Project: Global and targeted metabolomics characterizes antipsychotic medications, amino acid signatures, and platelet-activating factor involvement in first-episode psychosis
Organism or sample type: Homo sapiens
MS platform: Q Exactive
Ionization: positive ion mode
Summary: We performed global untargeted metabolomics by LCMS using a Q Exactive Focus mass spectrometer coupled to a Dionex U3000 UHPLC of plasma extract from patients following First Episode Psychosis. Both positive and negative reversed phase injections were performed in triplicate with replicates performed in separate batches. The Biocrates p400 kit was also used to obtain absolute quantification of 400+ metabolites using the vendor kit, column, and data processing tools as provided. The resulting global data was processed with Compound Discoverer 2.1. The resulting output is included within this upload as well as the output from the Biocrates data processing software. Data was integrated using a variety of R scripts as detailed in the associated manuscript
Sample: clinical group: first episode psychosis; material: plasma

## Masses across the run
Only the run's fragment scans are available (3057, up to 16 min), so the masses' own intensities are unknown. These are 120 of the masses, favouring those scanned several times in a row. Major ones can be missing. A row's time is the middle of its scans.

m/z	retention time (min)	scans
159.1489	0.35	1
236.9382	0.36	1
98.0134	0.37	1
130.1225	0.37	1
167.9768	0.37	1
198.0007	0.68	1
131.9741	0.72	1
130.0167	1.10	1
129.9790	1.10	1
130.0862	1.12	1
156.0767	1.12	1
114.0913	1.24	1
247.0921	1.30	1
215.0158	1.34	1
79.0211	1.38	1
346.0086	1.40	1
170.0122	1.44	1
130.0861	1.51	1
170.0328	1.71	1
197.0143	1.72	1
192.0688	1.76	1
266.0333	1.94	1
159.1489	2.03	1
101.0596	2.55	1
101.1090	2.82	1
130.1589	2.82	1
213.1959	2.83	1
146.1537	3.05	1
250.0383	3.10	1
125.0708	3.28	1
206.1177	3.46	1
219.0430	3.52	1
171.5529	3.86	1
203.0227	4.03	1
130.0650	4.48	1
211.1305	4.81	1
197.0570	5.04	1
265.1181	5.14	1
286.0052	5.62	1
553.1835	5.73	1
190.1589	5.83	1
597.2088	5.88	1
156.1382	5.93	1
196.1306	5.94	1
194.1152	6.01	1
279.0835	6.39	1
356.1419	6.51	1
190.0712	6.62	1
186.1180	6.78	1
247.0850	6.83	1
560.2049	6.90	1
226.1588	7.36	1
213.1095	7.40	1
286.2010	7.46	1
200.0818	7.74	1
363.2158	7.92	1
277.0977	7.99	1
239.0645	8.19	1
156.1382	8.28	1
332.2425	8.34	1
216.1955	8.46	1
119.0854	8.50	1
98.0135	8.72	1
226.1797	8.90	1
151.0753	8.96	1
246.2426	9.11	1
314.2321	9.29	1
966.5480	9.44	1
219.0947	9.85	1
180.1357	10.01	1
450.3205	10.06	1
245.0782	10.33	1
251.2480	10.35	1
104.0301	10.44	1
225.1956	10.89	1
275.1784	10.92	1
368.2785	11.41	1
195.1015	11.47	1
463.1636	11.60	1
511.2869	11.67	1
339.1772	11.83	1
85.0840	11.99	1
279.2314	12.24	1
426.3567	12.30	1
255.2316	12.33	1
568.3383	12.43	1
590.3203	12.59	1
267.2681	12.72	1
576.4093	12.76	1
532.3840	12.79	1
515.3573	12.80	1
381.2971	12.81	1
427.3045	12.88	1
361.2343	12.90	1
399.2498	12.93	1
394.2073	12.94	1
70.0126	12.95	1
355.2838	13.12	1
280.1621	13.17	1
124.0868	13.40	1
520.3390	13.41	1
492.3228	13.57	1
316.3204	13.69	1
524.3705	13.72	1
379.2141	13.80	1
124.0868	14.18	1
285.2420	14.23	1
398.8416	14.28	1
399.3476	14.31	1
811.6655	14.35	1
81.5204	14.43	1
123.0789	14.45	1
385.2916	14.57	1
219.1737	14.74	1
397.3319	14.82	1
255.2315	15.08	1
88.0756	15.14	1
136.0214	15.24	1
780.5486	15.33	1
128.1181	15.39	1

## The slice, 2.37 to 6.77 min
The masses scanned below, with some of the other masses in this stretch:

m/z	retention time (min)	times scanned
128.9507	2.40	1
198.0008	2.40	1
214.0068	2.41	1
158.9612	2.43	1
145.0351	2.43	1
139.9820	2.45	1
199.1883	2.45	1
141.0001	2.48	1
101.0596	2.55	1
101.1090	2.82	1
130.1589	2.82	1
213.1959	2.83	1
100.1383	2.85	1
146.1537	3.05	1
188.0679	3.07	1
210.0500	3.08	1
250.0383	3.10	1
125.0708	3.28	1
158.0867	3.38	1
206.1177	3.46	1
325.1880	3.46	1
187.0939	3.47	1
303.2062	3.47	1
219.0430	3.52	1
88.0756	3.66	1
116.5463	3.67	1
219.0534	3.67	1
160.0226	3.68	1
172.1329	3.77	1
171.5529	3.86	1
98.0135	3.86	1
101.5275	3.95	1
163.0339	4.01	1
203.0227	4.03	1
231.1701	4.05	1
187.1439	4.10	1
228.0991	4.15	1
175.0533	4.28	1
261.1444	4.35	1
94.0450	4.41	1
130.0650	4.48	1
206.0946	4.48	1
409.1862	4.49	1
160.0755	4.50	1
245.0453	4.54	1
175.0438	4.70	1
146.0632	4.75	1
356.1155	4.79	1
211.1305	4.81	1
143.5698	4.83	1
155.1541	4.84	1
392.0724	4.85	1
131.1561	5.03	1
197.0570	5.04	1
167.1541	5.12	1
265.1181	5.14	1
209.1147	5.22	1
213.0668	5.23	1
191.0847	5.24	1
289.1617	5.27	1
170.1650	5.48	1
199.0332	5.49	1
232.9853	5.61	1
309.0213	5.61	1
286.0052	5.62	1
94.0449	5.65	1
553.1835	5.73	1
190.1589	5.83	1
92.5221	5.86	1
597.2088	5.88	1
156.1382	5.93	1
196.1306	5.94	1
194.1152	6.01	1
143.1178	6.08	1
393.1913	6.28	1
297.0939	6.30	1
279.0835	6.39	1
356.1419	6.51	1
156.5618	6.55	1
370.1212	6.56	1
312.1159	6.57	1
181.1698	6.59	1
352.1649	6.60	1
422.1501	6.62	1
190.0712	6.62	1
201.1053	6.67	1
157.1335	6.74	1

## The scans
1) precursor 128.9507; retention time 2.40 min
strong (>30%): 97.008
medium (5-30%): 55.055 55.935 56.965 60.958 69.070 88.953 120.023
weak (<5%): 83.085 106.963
Probably not a sample metabolite as such: iron adduct ion, FeC2H3NO2+. Estimated probability 0.97.

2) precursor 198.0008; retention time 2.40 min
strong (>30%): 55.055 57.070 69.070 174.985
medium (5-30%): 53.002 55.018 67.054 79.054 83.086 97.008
No confident match or formula.

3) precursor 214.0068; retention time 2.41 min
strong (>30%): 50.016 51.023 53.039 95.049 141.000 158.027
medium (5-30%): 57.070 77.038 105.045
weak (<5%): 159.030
Unassigned.

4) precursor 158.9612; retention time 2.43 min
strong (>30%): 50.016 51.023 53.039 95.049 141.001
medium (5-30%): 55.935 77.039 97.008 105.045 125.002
Probably not a sample metabolite as such: iron adduct ion, FeC3H5NO3+. A better scan would help confirm this. Estimated probability 0.95.

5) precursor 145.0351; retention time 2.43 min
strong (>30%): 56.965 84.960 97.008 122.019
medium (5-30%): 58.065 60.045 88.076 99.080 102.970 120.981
Unknown.

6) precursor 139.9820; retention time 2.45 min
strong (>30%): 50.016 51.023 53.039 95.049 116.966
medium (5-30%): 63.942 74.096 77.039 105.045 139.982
Unassigned.

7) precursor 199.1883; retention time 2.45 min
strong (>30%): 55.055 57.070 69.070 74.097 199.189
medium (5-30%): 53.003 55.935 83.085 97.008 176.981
By mass alone: 74.097 C4H12N+.

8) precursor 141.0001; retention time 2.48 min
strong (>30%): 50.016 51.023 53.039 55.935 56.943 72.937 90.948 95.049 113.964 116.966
Ion formula C6H5O2S+; adduct and structure open. Much of the strong signal is not assigned to this ion.

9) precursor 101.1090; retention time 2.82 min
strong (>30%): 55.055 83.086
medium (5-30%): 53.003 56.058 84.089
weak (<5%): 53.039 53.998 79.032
By mass alone: 55.055 C4H7+.

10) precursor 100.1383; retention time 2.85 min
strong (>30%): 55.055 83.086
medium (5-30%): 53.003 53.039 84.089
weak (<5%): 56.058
Unknown.

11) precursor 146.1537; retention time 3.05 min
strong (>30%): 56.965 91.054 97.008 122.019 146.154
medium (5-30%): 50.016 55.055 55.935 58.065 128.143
Ion formula probably C8H20NO+. This spectrum alone may not be enough to confirm it. Much of the strong signal is not assigned to this ion.

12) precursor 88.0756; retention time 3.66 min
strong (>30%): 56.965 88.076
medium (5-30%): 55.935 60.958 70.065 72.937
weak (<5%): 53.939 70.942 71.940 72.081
Likely formula C4H9NO ([M+H]+, ion C4H10NO+). Much of the strong signal is not assigned to this ion.

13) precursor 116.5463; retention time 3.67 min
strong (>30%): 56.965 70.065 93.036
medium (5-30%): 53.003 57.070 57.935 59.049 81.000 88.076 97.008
No annotation.

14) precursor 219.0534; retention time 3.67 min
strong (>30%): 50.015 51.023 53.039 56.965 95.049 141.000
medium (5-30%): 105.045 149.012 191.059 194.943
Mass differences fit CO to 191.059. By mass alone: 105.045 C6H5N2+, 95.049 C6H7O+, 53.039 C4H5+, 51.023 C4H3+.

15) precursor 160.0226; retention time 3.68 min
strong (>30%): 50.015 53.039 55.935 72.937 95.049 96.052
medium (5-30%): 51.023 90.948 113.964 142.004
Unknown.

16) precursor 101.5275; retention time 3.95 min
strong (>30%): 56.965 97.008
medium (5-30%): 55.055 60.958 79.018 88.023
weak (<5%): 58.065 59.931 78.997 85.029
No annotation.

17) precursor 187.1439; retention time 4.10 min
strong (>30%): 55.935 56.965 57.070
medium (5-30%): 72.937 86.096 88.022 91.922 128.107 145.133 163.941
Likely formula C9H18N2O2 ([M+H]+, ion C9H19N2O2+). Much of the strong signal is not assigned to this ion.

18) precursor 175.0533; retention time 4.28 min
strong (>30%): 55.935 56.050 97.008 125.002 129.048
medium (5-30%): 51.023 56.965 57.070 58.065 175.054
Ion formula probably C6H11N2O2S+. Estimated probability 0.70. Likely class: Carboxylic acids and derivatives.
Structure candidates for C6H10N2O2S [M+H]+, most likely first:
2-(3-methyl-2-sulfanylideneimidazolidin-1-yl)acetic acid, CN1CCN(CC(=O)O)C1=S 41%
other 59%
Fragment ions:
51.023: C4H3+
56.050: C3H6N+
57.070: C4H9+
58.065: C3H8N+
129.048: C5H9N2S+
175.054: C6H11N2O2S+ (precursor)

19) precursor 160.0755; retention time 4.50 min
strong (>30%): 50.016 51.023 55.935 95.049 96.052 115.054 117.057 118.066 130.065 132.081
Likely formula C10H9NO ([M+H]+, ion C10H10NO+). Estimated probability 0.83.
Structure candidates for C10H9NO [M+H]+, most likely first:
Indole-3-acetaldehyde, O=CCc1c[nH]c2ccccc12 13%
other 87%
Fragment ions:
50.016: C4H2+•
51.023: C4H3+
95.049: C6H7O+
115.054: C9H7+
117.057: C8H7N+•
118.066: C8H8N+
130.065: C9H8N+
132.081: C9H10N+

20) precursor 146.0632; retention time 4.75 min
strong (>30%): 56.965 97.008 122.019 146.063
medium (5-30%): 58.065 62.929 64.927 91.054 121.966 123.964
By mass alone: 58.065 C3H8N+.

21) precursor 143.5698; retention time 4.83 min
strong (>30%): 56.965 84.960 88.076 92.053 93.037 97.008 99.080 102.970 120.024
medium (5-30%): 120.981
Not annotated.

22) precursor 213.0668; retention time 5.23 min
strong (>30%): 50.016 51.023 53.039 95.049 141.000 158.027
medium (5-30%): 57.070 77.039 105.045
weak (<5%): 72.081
Likely formula C7H14N2O2S ([M+Na]+, ion C7H14N2NaO2S+). This ion alone may not settle the call. Estimated probability 0.83.
Fragment ions:
50.016: C4H2+•
51.023: C4H3+
53.039: C4H5+
57.070: C4H9+
77.039: C6H5+
95.049: C6H7O+
105.045: C6H5N2+
158.027: C6H8NO2S+

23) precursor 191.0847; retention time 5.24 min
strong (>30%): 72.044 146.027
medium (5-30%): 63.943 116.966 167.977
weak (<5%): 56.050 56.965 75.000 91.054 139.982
Comes out with scan 22, and together they fit one molecule, C7H14N2O2S, as [M+Na]+ there and [M+H]+ here. That would make the ion C7H15N2O2S+.
Structure candidates for C7H14N2O2S [M+H]+, most likely first:
CN(C)C(=O)CSC(=O)N(C)C (in silico) 14%
other 86%
Fragment ions:
72.044: C3H6NO+
146.027: C5H8NO2S+

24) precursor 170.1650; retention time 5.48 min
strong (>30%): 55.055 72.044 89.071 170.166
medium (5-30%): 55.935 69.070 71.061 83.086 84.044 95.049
Likely formula C9H19N3 ([M+H]+, ion C9H20N3+).

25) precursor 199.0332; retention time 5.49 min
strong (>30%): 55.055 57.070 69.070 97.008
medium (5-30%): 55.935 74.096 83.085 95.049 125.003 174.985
Not annotated.

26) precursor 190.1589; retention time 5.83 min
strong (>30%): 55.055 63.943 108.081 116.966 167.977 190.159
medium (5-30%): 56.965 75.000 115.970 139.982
Likely formula C13H19N ([M+H]+, ion C13H20N+).

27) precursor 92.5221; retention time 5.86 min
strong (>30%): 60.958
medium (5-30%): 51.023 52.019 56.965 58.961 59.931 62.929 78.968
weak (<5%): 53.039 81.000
No annotation.

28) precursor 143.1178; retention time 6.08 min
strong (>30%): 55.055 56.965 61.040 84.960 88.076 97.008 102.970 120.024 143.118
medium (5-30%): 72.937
Ion formula probably C7H15N2O+. This spectrum alone may not be enough to confirm it. Much of the strong signal is not assigned to this ion.

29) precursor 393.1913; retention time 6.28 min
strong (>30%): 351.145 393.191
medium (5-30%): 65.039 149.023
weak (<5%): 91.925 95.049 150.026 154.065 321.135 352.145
Mass differences fit C3H6 to 351.145. By mass alone: 95.049 C6H7O+, 65.039 C5H5+. Candidate ion formulas, none certain: C22H25N4O3+, score 0.47.

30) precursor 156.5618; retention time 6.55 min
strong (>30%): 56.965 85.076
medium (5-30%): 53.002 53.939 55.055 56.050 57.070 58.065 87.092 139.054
No confident match or formula.

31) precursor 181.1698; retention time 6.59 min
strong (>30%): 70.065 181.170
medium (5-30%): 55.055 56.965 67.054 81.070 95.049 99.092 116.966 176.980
Likely formula C11H20N2 ([M+H]+, ion C11H21N2+). Estimated probability 0.77.
Fragment ions:
55.055: C4H7+
67.054: C5H7+
70.065: C4H8N+
81.070: C6H9+
99.092: C5H11N2+
181.170: C11H21N2+ (precursor)

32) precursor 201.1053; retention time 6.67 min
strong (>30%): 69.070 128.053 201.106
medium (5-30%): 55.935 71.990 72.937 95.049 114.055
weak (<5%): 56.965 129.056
Ion formula probably C9H17N2OS+. Estimated probability 0.72.
Structure candidates for C9H16N2OS [M+H]+, most likely first:
CN(C)C(=O)C(=S)N1CCCCC1 (in silico) 13%
N-(piperidine-1-carbothioyl)propanamide, CCC(=O)NC(=S)N1CCCCC1 8%
other 79%
Fragment ions:
69.070: C5H9+
71.990: C2H2NS+
95.049: C6H7O+
128.053: C6H10NS+
201.106: C9H17N2OS+ (precursor)

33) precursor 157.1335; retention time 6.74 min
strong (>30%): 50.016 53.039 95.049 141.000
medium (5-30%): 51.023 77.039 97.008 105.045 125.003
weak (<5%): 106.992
Ion formula C8H17N2O+; adduct and structure open. This ion alone may not settle the call. Much of the strong signal is not assigned to this ion.

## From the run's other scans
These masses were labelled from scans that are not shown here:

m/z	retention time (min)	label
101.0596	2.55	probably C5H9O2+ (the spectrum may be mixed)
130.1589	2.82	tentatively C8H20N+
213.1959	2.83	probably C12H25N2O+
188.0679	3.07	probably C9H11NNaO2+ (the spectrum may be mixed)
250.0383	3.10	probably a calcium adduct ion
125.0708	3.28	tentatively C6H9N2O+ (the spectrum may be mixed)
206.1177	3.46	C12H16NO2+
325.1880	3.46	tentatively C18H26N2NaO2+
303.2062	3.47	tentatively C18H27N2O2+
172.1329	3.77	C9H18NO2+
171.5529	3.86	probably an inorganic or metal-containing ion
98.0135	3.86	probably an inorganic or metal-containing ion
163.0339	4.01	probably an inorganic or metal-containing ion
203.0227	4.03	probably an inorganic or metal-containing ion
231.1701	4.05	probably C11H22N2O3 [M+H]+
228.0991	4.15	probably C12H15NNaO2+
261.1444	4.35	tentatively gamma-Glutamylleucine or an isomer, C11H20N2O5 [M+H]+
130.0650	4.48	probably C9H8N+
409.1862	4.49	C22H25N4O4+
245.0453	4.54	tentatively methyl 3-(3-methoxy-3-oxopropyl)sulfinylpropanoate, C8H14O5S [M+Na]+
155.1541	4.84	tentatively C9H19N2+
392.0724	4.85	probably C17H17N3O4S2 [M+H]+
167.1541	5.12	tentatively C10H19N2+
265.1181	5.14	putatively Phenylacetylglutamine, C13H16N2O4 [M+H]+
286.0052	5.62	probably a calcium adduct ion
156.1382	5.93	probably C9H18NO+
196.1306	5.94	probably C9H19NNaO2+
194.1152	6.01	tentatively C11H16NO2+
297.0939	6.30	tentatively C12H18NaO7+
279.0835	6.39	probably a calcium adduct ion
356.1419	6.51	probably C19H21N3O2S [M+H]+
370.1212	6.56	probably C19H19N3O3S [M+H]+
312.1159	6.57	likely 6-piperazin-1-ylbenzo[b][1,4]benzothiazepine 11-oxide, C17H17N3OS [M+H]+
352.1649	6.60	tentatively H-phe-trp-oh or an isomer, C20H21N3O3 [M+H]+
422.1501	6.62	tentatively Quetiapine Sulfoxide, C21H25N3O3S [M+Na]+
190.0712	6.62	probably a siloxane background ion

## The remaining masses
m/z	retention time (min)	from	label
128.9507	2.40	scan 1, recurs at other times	probably an iron adduct ion (perhaps background, or a peak's tail)
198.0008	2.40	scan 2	unknown
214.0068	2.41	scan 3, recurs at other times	unknown (perhaps background, or a peak's tail)
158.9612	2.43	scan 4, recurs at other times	probably an iron adduct ion (perhaps background, or a peak's tail)
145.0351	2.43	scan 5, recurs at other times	unknown (perhaps background, or a peak's tail)
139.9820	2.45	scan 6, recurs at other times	unknown (perhaps background, or a peak's tail)
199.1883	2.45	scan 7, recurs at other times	unknown (perhaps background, or a peak's tail)
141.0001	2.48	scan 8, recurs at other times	probably C6H5O2S+ (the spectrum may be mixed) (perhaps background, or a peak's tail)
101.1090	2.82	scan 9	unknown
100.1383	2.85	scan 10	unknown
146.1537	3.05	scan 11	tentatively C8H20NO+ (the spectrum may be mixed)
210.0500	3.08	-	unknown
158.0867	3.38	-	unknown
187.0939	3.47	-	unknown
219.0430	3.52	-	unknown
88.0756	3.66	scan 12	probably C4H9NO [M+H]+ (the spectrum may be mixed)
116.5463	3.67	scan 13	unknown
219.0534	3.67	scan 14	unknown
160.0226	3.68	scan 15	unknown
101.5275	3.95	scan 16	unknown
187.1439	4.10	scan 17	probably C9H18N2O2 [M+H]+ (the spectrum may be mixed)
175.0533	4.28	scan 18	tentatively C6H11N2O2S+
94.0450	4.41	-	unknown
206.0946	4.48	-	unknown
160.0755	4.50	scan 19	probably C10H9NO [M+H]+
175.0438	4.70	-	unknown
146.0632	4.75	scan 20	unknown
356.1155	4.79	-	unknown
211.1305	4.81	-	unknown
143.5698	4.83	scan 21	unknown
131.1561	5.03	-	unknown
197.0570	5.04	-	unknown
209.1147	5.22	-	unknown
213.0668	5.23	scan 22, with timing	probably [M+Na]+ of the molecule that gives 191.0847 (C7H14N2O2S)
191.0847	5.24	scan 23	probably C7H14N2O2S [M+H]+
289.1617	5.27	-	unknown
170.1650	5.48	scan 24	probably C9H19N3 [M+H]+
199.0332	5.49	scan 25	unknown
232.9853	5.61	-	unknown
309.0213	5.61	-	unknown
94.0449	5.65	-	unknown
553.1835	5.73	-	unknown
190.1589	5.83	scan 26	probably C13H19N [M+H]+
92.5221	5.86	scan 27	unknown
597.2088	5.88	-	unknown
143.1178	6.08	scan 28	tentatively C7H15N2O+ (the spectrum may be mixed)
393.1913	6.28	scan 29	unknown
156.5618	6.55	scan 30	unknown
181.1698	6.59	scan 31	probably C11H20N2 [M+H]+
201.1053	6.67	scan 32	tentatively C9H17N2OS+
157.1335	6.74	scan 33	probably C8H17N2O+ (the spectrum may be mixed)

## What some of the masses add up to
- At 5.24 min, 2 masses probably come from one molecule, C7H14N2O2S: 191.0847 [M+H]+ and 213.0668 [M+Na]+.